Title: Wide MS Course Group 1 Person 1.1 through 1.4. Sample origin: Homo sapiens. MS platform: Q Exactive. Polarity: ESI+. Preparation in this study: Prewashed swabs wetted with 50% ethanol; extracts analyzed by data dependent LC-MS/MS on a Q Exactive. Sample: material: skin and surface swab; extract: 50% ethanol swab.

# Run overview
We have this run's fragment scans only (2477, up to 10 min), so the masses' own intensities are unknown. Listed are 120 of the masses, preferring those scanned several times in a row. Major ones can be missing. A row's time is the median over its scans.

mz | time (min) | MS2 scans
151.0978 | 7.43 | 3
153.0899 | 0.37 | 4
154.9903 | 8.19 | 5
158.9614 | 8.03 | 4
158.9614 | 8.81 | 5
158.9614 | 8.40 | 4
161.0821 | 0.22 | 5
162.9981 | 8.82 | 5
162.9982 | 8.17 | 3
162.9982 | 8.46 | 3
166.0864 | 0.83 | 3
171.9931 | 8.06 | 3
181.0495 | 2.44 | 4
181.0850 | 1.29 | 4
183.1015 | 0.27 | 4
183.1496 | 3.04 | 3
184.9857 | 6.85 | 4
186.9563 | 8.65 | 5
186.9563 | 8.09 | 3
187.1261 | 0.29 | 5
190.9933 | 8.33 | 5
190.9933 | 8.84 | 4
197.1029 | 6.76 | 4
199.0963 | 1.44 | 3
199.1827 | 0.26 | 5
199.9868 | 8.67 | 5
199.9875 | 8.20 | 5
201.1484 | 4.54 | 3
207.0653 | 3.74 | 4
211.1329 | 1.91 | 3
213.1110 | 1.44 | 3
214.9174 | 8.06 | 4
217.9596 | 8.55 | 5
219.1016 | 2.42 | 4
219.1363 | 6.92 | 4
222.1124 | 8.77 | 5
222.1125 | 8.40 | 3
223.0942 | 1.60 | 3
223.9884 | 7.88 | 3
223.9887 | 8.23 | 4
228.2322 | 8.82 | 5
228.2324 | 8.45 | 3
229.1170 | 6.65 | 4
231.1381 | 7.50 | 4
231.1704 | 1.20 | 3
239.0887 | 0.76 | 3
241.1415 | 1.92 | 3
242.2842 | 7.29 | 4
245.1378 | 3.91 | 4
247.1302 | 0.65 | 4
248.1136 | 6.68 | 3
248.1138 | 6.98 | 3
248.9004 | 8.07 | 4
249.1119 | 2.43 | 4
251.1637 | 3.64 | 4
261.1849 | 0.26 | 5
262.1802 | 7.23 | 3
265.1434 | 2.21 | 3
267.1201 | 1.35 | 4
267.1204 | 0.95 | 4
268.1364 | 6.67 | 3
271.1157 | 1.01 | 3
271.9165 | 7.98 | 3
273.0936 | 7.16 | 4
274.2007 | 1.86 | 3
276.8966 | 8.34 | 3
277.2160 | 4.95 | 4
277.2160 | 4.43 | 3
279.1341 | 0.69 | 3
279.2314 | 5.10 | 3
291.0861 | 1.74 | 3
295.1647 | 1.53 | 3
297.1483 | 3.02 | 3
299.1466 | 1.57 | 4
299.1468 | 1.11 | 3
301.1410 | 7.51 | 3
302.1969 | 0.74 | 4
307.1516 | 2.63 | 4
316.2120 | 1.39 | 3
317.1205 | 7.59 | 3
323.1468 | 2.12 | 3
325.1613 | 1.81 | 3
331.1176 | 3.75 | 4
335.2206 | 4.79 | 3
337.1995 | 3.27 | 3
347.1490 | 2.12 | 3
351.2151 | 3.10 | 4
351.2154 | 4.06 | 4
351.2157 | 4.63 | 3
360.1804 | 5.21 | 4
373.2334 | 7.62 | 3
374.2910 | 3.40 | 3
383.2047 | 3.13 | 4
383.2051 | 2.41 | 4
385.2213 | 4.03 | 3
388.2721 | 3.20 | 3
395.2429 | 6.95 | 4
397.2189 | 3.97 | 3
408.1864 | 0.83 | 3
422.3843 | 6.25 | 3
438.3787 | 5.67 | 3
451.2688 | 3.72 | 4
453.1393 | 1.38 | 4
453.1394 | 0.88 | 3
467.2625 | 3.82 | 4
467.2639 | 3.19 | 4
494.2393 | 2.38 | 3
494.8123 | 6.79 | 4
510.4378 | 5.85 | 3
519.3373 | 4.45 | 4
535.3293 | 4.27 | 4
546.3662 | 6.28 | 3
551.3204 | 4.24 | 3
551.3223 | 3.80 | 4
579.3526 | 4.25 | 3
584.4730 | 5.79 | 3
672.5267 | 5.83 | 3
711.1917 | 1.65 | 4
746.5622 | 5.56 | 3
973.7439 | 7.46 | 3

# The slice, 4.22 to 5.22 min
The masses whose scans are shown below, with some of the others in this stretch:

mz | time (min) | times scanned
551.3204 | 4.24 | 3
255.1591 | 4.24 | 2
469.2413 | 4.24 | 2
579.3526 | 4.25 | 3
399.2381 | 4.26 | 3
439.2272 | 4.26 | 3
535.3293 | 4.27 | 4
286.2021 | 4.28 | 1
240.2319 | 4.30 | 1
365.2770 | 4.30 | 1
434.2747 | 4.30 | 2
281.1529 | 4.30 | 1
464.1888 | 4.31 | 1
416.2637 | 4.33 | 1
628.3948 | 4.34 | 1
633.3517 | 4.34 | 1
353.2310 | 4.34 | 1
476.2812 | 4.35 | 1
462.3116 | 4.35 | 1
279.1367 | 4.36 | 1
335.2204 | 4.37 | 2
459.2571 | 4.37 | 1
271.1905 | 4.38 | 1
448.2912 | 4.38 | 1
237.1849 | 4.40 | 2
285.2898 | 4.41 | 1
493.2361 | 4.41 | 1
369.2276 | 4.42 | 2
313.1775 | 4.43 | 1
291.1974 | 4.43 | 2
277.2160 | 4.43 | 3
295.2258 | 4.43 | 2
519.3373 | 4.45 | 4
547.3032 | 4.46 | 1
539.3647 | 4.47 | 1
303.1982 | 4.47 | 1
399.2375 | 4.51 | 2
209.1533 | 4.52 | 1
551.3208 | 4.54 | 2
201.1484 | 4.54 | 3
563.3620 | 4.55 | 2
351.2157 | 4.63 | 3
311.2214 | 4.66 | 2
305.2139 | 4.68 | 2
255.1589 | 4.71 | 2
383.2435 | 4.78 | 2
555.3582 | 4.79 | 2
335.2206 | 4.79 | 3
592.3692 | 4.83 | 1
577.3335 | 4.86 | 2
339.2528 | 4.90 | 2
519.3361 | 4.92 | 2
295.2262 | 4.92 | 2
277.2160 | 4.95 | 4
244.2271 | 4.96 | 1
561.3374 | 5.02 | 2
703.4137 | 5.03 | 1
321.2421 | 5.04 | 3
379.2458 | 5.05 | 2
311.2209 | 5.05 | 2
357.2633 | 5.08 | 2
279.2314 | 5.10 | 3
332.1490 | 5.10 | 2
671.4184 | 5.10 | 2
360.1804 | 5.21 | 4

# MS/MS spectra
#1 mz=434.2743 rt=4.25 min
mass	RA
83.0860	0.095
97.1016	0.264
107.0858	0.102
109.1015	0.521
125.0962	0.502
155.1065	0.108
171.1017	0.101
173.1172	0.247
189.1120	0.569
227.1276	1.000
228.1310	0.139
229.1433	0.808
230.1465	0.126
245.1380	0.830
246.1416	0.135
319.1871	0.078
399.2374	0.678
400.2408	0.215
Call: Likely formula C21H36O8 ([M+NH4]+, ion C21H40NO8+). Estimated probability 0.99.
Peak assignments: 83.0860: C6H11+; 97.1016: C7H13+; 107.0858: C8H11+; 109.1015: C8H13+; 155.1065: C9H15O2+; 171.1017: C9H15O3+; 173.1172: C9H17O3+; 189.1120: C9H17O4+; 227.1276: C12H19O4+; 229.1433: C12H21O4+; 245.1380: C12H21O5+ (C9H19NO3 lost); 399.2374: C21H35O7+ (H2O + NH3 lost)

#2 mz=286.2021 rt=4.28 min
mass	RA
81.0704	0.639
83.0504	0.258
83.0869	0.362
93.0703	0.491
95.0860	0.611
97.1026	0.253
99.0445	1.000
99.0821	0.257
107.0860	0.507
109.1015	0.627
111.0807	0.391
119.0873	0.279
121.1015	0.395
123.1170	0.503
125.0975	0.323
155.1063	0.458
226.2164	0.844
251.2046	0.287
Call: The ion is C15H28NO4+. Estimated probability 0.96.
Peak assignments: 81.0704: C6H9+; 93.0703: C7H9+ (C8H19NO4 lost); 95.0860: C7H11+ (C8H17NO4 lost); 99.0445: C5H7O2+ (C10H21NO2 lost); 107.0860: C8H11+ (C7H17NO4 lost); 109.1015: C8H13+ (C7H15NO4 lost); 111.0807: C7H11O+ (C8H17NO3 lost); 121.1015: C9H13+ (C6H15NO4 lost); 123.1170: C9H15+ (C6H13NO4 lost); 155.1063: C9H15O2+ (C6H13NO2 lost)

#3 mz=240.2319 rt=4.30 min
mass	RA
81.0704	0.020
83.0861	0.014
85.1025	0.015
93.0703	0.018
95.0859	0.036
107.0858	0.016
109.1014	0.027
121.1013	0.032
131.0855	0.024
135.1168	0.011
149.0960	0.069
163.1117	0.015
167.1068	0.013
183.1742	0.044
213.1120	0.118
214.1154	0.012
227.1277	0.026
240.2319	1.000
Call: Ion formula probably C15H30NO+. The call may need more than this one scan.

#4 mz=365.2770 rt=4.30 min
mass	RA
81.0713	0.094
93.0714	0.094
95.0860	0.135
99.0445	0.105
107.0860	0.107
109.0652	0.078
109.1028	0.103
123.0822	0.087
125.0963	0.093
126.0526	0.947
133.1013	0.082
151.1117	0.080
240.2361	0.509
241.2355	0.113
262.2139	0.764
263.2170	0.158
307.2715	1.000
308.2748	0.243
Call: Small ions: 133.1013 C10H13+, 109.0652 C7H9O+, 107.0860 C8H11+, 99.0445 C5H7O2+, 95.0860 C7H11+.

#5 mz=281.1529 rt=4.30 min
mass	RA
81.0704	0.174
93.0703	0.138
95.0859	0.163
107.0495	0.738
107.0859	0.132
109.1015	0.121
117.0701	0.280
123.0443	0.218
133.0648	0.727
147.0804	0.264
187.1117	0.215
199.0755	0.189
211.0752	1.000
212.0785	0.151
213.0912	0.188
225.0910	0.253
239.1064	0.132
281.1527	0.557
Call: Likely formula C19H20O2 ([M+H]+, ion C19H21O2+). Estimated probability 0.84.
Chance of each structure for C19H20O2 [M+H]+: Oc1ccc2cc1Oc1ccc(cc1)CCCC=CCC2 (0.46); not listed (0.54)
Peak assignments: 81.0704: C6H9+; 93.0703: C7H9+ (C12H12O2 lost); 95.0859: C7H11+ (C12H10O2 lost); 107.0495: C7H7O+ (C12H14O lost); 107.0859: C8H11+ (C11H10O2 lost); 109.1015: C8H13+ (C11H8O2 lost); 117.0701: C9H9+ (C10H12O2 lost); 123.0443: C7H7O2+ (C12H14 lost); 133.0648: C9H9O+ (C10H12O lost); 147.0804: C10H11O+ (C9H10O lost); 187.1117: C13H15O+ (C6H6O lost); 199.0755: C13H11O2+ (C6H10 lost); 211.0752: C14H11O2+ (C5H10 lost); 213.0912: C14H13O2+ (C5H8 lost); 225.0910: C15H13O2+ (C4H8 lost); 239.1064: C16H15O2+ (C3H6 lost); 281.1527: precursor

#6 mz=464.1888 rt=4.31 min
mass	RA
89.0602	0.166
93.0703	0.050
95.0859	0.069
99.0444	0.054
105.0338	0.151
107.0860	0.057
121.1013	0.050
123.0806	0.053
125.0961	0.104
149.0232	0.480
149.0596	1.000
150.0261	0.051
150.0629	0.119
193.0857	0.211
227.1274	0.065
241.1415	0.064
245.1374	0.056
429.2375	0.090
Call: Likely formula C23H26O9 ([M+NH4]+, ion C23H30NO9+). Estimated probability 0.77.
Peak assignments: 89.0602: C4H9O2+; 93.0703: C7H9+; 95.0859: C7H11+; 99.0444: C5H7O2+; 105.0338: C7H5O+; 107.0860: C8H11+; 121.1013: C9H13+; 149.0232: C8H5O3+; 149.0596: C9H9O2+; 193.0857: C11H13O3+; 227.1274: C12H19O4+; 245.1374: C12H21O5+

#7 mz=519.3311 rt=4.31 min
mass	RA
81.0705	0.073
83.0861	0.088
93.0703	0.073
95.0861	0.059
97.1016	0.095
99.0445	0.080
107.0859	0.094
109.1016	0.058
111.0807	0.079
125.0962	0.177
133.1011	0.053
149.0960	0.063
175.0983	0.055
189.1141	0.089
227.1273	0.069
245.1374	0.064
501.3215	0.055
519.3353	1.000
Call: Ion formula probably C30H47O7+. This scan alone may not settle the call. Estimated probability 0.84.
Chance of each structure for C30H46O7 [M+H]+: Cucurbitacin F, CC(C)(O)C=CC(=O)C(C)(O)C1C(O)CC2(C)C3CC=C4C(CC(O)C(O)C4(C)C)C3(C)C(=O)CC12C (0.11); not listed (0.89)
Peak assignments: 81.0705: C6H9+; 83.0861: C6H11+; 93.0703: C7H9+; 95.0861: C7H11+; 97.1016: C7H13+; 99.0445: C5H7O2+; 107.0859: C8H11+; 109.1016: C8H13+; 111.0807: C7H11O+; 133.1011: C10H13+; 149.0960: C10H13O+; 227.1273: C12H19O4+; 245.1374: C12H21O5+; 501.3215: C30H45O6+ (H2O lost); 519.3353: precursor

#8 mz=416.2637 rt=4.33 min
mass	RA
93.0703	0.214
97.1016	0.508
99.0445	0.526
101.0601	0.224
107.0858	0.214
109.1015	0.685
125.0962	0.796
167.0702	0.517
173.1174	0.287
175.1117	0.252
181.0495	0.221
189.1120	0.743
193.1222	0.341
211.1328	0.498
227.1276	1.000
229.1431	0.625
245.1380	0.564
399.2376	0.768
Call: Likely formula C21H34O7 ([M+NH4]+, ion C21H38NO7+). Estimated probability 0.85.
Peak assignments: 93.0703: C7H9+; 97.1016: C7H13+; 99.0445: C5H7O2+; 101.0601: C5H9O2+; 107.0858: C8H11+; 109.1015: C8H13+; 167.0702: C9H11O3+; 173.1174: C9H17O3+; 175.1117: C12H15O+; 181.0495: C9H9O4+; 189.1120: C9H17O4+; 193.1222: C12H17O2+; 211.1328: C12H19O3+; 227.1276: C12H19O4+ (C9H19NO3 lost); 229.1431: C12H21O4+ (C9H17NO3 lost); 245.1380: C12H21O5+ (C9H17NO2 lost); 399.2376: C21H35O7+ (NH3 lost)

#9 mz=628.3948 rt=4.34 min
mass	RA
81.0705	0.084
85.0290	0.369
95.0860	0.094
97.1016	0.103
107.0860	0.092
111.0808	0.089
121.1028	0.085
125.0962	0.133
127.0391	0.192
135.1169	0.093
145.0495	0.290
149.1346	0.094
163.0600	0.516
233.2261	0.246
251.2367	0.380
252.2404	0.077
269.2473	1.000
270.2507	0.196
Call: Small ions: 135.1169 C10H15+, 127.0391 C6H7O3+, 111.0808 C7H11O+, 107.0860 C8H11+, 97.1016 C7H13+, 95.0860 C7H11+, 85.0290 C4H5O2+, 81.0705 C6H9+.

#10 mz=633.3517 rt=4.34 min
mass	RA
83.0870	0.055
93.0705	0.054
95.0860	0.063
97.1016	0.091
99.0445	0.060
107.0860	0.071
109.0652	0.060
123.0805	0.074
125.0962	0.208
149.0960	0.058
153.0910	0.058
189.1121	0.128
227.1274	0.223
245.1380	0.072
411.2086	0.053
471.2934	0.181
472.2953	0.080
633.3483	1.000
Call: Small ions: 109.0652 C7H9O+, 107.0860 C8H11+, 99.0445 C5H7O2+, 97.1016 C7H13+, 95.0860 C7H11+, 93.0705 C7H9+.

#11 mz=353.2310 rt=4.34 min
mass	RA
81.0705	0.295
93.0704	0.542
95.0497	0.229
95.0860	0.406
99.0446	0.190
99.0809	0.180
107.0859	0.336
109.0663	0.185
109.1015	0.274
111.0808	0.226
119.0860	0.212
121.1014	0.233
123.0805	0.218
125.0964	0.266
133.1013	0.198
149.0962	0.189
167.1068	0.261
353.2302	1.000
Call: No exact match. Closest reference: Sterebin A, CC(=O)C=CC1C(C)(O)C(O)C(O)C2C(C)(C)CCCC21C ([M+H]+ 311.2217), shifted by +42.0106 (+C2H2O). Likely C20H32O5, observed as [M+H]+. The link is tentative.
Peak assignments: 81.0705: C6H9+; 93.0704: C7H9+; 95.0497: C6H7O+; 95.0860: C7H11+; 99.0446: C5H7O2+; 99.0809: C6H11O+; 107.0859: C8H11+; 109.1015: C8H13+; 111.0808: C7H11O+; 119.0860: C9H11+; 121.1014: C9H13+; 133.1013: C10H13+; 149.0962: C10H13O+; 167.1068: C10H15O2+ (C10H18O3 lost); 353.2302: precursor

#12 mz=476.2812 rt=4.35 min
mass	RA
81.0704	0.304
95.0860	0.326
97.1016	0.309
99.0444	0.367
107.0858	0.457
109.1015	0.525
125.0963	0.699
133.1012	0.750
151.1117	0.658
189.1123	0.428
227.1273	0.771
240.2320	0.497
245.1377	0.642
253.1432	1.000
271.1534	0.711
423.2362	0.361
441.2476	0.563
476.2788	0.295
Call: Small ions: 133.1012 C10H13+, 109.1015 C8H13+, 107.0858 C8H11+, 99.0444 C5H7O2+, 97.1016 C7H13+, 95.0860 C7H11+, 81.0704 C6H9+.

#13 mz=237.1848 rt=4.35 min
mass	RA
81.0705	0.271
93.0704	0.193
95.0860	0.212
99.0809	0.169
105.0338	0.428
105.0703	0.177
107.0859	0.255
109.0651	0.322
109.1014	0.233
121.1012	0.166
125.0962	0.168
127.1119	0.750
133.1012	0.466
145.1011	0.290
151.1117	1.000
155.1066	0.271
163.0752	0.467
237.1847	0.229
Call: Likely formula C15H24O2 ([M+H]+, ion C15H25O2+). Estimated probability 0.98.
Peak assignments: 81.0705: C6H9+ (C9H16O2 lost); 93.0704: C7H9+ (C8H16O2 lost); 95.0860: C7H11+ (C8H14O2 lost); 99.0809: C6H11O+ (C9H14O lost); 105.0338: C7H5O+; 105.0703: C8H9+ (C7H16O2 lost); 107.0859: C8H11+ (C7H14O2 lost); 109.0651: C7H9O+ (C8H16O lost); 109.1014: C8H13+ (C7H12O2 lost); 121.1012: C9H13+ (C6H12O2 lost); 127.1119: C8H15O+ (C7H10O lost); 133.1012: C10H13+ (C5H12O2 lost); 151.1117: C10H15O+ (C5H10O lost); 155.1066: C9H15O2+ (C6H10 lost); 237.1847: precursor

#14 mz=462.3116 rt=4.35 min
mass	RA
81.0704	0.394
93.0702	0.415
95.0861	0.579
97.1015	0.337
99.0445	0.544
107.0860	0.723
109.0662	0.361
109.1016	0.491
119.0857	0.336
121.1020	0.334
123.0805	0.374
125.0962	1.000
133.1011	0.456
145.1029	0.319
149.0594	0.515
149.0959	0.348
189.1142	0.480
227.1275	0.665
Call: Small ions: 133.1011 C10H13+, 121.1020 C9H13+, 119.0857 C9H11+, 109.1016 C8H13+, 107.0860 C8H11+, 99.0445 C5H7O2+, 97.1015 C7H13+, 95.0861 C7H11+, 93.0702 C7H9+, 81.0704 C6H9+.

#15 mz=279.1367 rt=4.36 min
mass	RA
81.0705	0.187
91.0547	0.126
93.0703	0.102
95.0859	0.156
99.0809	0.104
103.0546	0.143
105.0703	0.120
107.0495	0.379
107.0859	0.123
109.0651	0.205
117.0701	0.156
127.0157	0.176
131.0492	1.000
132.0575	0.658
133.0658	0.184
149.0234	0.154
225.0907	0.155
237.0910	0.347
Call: Mass differences fit C3H6 to 237.0910. Small ions: 117.0701 C9H9+, 109.0651 C7H9O+, 107.0859 C8H11+, 107.0495 C7H7O+, 105.0703 C8H9+, 103.0546 C8H7+, 99.0809 C6H11O+, 95.0859 C7H11+, 93.0703 C7H9+, 91.0547 C7H7+, 81.0705 C6H9+. Tentative formulas, best first: C11H23N2O4S+, score 0.15; C19H19O2+, score 0.15.

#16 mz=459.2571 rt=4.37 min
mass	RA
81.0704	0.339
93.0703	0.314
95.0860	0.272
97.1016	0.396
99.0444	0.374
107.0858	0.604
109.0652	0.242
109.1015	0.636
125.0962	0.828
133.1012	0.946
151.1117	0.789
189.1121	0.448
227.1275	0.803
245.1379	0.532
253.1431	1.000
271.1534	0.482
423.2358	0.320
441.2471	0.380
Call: The ion is C23H39O9+. Estimated probability 0.96.
Peak assignments: 81.0704: C6H9+; 93.0703: C7H9+; 95.0860: C7H11+; 97.1016: C7H13+; 99.0444: C5H7O2+; 107.0858: C8H11+; 109.0652: C7H9O+; 109.1015: C8H13+; 133.1012: C10H13+; 151.1117: C10H15O+; 189.1121: C9H17O4+; 227.1275: C12H19O4+; 245.1379: C12H21O5+; 253.1431: C14H21O4+; 271.1534: C14H23O5+ (C9H16O4 lost); 441.2471: C23H37O8+ (H2O lost)

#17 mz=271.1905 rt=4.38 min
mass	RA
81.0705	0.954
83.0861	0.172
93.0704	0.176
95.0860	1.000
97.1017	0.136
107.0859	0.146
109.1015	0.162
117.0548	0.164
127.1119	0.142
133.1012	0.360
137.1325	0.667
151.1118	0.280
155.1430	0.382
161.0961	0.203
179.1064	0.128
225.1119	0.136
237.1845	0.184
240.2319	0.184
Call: Likely formula C15H26O4 ([M+H]+, ion C15H27O4+). Estimated probability 0.89.
Peak assignments: 81.0705: C6H9+ (C9H18O4 lost); 83.0861: C6H11+ (C9H16O4 lost); 93.0704: C7H9+ (C8H18O4 lost); 95.0860: C7H11+ (C8H16O4 lost); 97.1017: C7H13+ (C8H14O4 lost); 107.0859: C8H11+ (C7H16O4 lost); 109.1015: C8H13+ (C7H14O4 lost); 117.0548: C5H9O3+ (C10H18O lost); 127.1119: C8H15O+ (C7H12O3 lost); 133.1012: C10H13+; 137.1325: C10H17+ (C5H10O4 lost); 151.1118: C10H15O+ (C5H12O3 lost); 155.1430: C10H19O+ (C5H8O3 lost)

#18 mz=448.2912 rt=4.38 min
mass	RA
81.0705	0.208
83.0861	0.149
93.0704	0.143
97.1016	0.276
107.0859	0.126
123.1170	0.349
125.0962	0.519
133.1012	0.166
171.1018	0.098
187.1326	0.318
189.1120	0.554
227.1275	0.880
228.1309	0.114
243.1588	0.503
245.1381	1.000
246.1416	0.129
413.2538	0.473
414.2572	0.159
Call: Ion formula probably C22H42NO8+.
Peak assignments: 81.0705: C6H9+; 83.0861: C6H11+; 93.0704: C7H9+; 97.1016: C7H13+; 107.0859: C8H11+; 123.1170: C9H15+; 133.1012: C10H13+; 171.1018: C9H15O3+; 187.1326: C10H19O3+; 189.1120: C9H17O4+; 227.1275: C12H19O4+; 243.1588: C13H23O4+; 245.1381: C12H21O5+; 413.2538: C22H37O7+ (H2O + NH3 lost)

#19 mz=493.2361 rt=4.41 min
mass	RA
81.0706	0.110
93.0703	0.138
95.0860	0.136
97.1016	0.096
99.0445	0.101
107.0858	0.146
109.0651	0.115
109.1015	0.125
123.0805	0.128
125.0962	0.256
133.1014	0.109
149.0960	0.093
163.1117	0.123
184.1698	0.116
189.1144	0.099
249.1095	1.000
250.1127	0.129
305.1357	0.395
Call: Small ions: 133.1014 C10H13+, 109.1015 C8H13+, 109.0651 C7H9O+, 107.0858 C8H11+, 99.0445 C5H7O2+, 97.1016 C7H13+, 95.0860 C7H11+, 93.0703 C7H9+, 81.0706 C6H9+.

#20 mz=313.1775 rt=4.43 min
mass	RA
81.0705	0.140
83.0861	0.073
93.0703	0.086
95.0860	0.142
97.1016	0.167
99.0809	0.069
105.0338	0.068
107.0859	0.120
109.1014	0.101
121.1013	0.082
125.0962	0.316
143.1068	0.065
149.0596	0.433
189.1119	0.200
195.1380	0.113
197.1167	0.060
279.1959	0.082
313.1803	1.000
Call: Ion formula probably C20H25O3+. Estimated probability 0.74.
Peak assignments: 81.0705: C6H9+; 83.0861: C6H11+; 93.0703: C7H9+; 95.0860: C7H11+; 97.1016: C7H13+; 99.0809: C6H11O+; 105.0338: C7H5O+; 107.0859: C8H11+; 109.1014: C8H13+; 121.1013: C9H13+ (C11H12O3 lost); 143.1068: C8H15O2+ (C12H10O lost); 149.0596: C9H9O2+ (C11H16O lost); 195.1380: C12H19O2+ (C8H6O lost); 197.1167: C11H17O3+ (C9H8 lost); 313.1803: precursor

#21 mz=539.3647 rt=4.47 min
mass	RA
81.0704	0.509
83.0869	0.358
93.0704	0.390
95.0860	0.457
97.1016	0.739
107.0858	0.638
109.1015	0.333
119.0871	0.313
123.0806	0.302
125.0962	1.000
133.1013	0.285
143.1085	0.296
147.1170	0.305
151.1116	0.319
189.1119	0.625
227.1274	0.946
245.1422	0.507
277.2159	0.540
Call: Small ions: 147.1170 C11H15+, 133.1013 C10H13+, 109.1015 C8H13+, 107.0858 C8H11+, 97.1016 C7H13+, 95.0860 C7H11+, 93.0704 C7H9+, 81.0704 C6H9+.

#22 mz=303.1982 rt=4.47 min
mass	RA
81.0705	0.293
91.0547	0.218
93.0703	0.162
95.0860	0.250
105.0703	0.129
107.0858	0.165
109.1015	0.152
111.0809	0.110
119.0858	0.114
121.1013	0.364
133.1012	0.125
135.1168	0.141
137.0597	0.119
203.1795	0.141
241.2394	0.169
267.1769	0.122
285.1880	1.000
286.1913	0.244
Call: Ion formula probably C16H31O3S+. Estimated probability 0.56.
Peak assignments: 81.0705: C6H9+; 91.0547: C7H7+; 93.0703: C7H9+; 95.0860: C7H11+; 105.0703: C8H9+; 107.0858: C8H11+; 109.1015: C8H13+ (C8H18O3S lost); 111.0809: C7H11O+ (C9H20O2S lost); 119.0858: C9H11+; 121.1013: C9H13+; 133.1012: C10H13+; 135.1168: C10H15+; 137.0597: C8H9O2+; 203.1795: C15H23+; 267.1769: C16H27OS+ (2 H2O lost); 285.1880: C16H29O2S+ (H2O lost)

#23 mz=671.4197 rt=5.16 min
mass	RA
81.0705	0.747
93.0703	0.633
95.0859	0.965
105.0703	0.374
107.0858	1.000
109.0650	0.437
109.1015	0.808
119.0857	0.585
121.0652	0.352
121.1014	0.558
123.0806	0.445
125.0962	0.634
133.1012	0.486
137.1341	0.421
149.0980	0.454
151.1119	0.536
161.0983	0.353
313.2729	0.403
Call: Small ions: 151.1119 C10H15O+, 133.1012 C10H13+, 121.1014 C9H13+, 121.0652 C8H9O+, 119.0857 C9H11+, 109.1015 C8H13+, 109.0650 C7H9O+, 107.0858 C8H11+, 105.0703 C8H9+, 95.0859 C7H11+, 93.0703 C7H9+, 81.0705 C6H9+.

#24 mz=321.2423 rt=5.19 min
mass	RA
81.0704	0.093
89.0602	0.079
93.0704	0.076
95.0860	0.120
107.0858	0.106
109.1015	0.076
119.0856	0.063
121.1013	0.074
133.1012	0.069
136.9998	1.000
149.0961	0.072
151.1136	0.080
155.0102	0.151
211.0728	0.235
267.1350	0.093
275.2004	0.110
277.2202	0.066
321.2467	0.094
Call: Likely formula C20H32O3 ([M+H]+, ion C20H33O3+). Some main peaks are unassigned, so the spectrum may be mixed.

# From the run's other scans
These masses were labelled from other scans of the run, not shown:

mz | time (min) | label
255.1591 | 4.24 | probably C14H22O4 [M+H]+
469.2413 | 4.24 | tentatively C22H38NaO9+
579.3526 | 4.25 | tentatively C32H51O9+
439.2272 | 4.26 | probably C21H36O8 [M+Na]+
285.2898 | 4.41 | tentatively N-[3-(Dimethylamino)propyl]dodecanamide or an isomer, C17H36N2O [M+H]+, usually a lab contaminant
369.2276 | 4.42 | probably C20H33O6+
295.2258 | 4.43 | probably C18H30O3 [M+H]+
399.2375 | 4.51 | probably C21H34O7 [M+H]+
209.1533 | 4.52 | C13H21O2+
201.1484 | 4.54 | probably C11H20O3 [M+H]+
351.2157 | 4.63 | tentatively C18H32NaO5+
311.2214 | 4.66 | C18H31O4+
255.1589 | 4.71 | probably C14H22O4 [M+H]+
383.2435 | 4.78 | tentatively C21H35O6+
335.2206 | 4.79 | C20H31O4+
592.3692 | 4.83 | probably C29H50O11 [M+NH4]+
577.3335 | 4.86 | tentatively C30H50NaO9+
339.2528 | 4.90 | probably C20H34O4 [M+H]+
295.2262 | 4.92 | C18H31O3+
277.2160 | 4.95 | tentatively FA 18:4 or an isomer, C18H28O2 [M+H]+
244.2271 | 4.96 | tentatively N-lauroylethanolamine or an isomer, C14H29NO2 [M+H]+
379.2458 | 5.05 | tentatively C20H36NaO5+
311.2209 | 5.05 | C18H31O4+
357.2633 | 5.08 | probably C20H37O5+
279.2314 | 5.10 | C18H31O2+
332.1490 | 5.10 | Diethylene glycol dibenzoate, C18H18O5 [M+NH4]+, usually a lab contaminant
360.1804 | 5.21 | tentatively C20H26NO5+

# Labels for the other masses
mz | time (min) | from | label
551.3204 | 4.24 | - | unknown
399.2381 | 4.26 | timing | probably [M+H-H2O]+ of the molecule that gives 434.2747 (C21H36O8)
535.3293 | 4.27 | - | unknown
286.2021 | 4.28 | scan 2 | C15H28NO4+
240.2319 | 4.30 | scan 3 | tentatively C15H30NO+
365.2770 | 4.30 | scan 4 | unknown
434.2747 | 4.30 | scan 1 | probably C21H36O8 [M+NH4]+
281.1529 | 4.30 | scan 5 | probably C19H20O2 [M+H]+
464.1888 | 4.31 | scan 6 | probably C23H26O9 [M+NH4]+
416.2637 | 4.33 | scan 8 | probably C21H34O7 [M+NH4]+
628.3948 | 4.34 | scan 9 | unknown
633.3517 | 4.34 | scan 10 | unknown
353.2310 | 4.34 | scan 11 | probably C20H32O5 [M+H]+
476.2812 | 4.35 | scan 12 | unknown
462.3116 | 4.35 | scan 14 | unknown
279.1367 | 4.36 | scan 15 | unknown
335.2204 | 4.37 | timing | probably [M+H-H2O]+ of the molecule that gives 353.2310 (C20H32O5)
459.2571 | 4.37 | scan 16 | C23H39O9+
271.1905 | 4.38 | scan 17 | probably C15H26O4 [M+H]+
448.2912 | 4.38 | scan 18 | tentatively C22H42NO8+
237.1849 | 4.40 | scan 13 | probably C15H24O2 [M+H]+
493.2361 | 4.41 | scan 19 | unknown
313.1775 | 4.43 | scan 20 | tentatively C20H25O3+
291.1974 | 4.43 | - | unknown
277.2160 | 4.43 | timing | probably [M+H-H2O]+ of the molecule that gives 295.2258 (C18H30O3)
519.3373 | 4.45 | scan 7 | tentatively C30H47O7+
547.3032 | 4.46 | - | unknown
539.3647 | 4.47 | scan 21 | unknown
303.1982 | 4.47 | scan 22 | tentatively C16H31O3S+
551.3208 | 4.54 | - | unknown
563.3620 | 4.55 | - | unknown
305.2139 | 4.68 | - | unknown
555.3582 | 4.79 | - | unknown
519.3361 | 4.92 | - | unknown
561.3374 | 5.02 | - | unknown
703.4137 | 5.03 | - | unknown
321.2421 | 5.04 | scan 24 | probably C20H32O3 [M+H]+ (the spectrum may be mixed)
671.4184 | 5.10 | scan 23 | unknown

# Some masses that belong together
- At 4.30 min, 2 masses probably come from one molecule, C21H36O8: 434.2747 [M+NH4]+ and 399.2381 [M+H-H2O]+.
- At 4.34 min, 2 masses probably come from one molecule, C20H32O5: 353.2310 [M+H]+ and 335.2204 [M+H-H2O]+.
- At 4.43 min, 2 masses probably come from one molecule, C18H30O3: 295.2258 [M+H]+ and 277.2160 [M+H-H2O]+.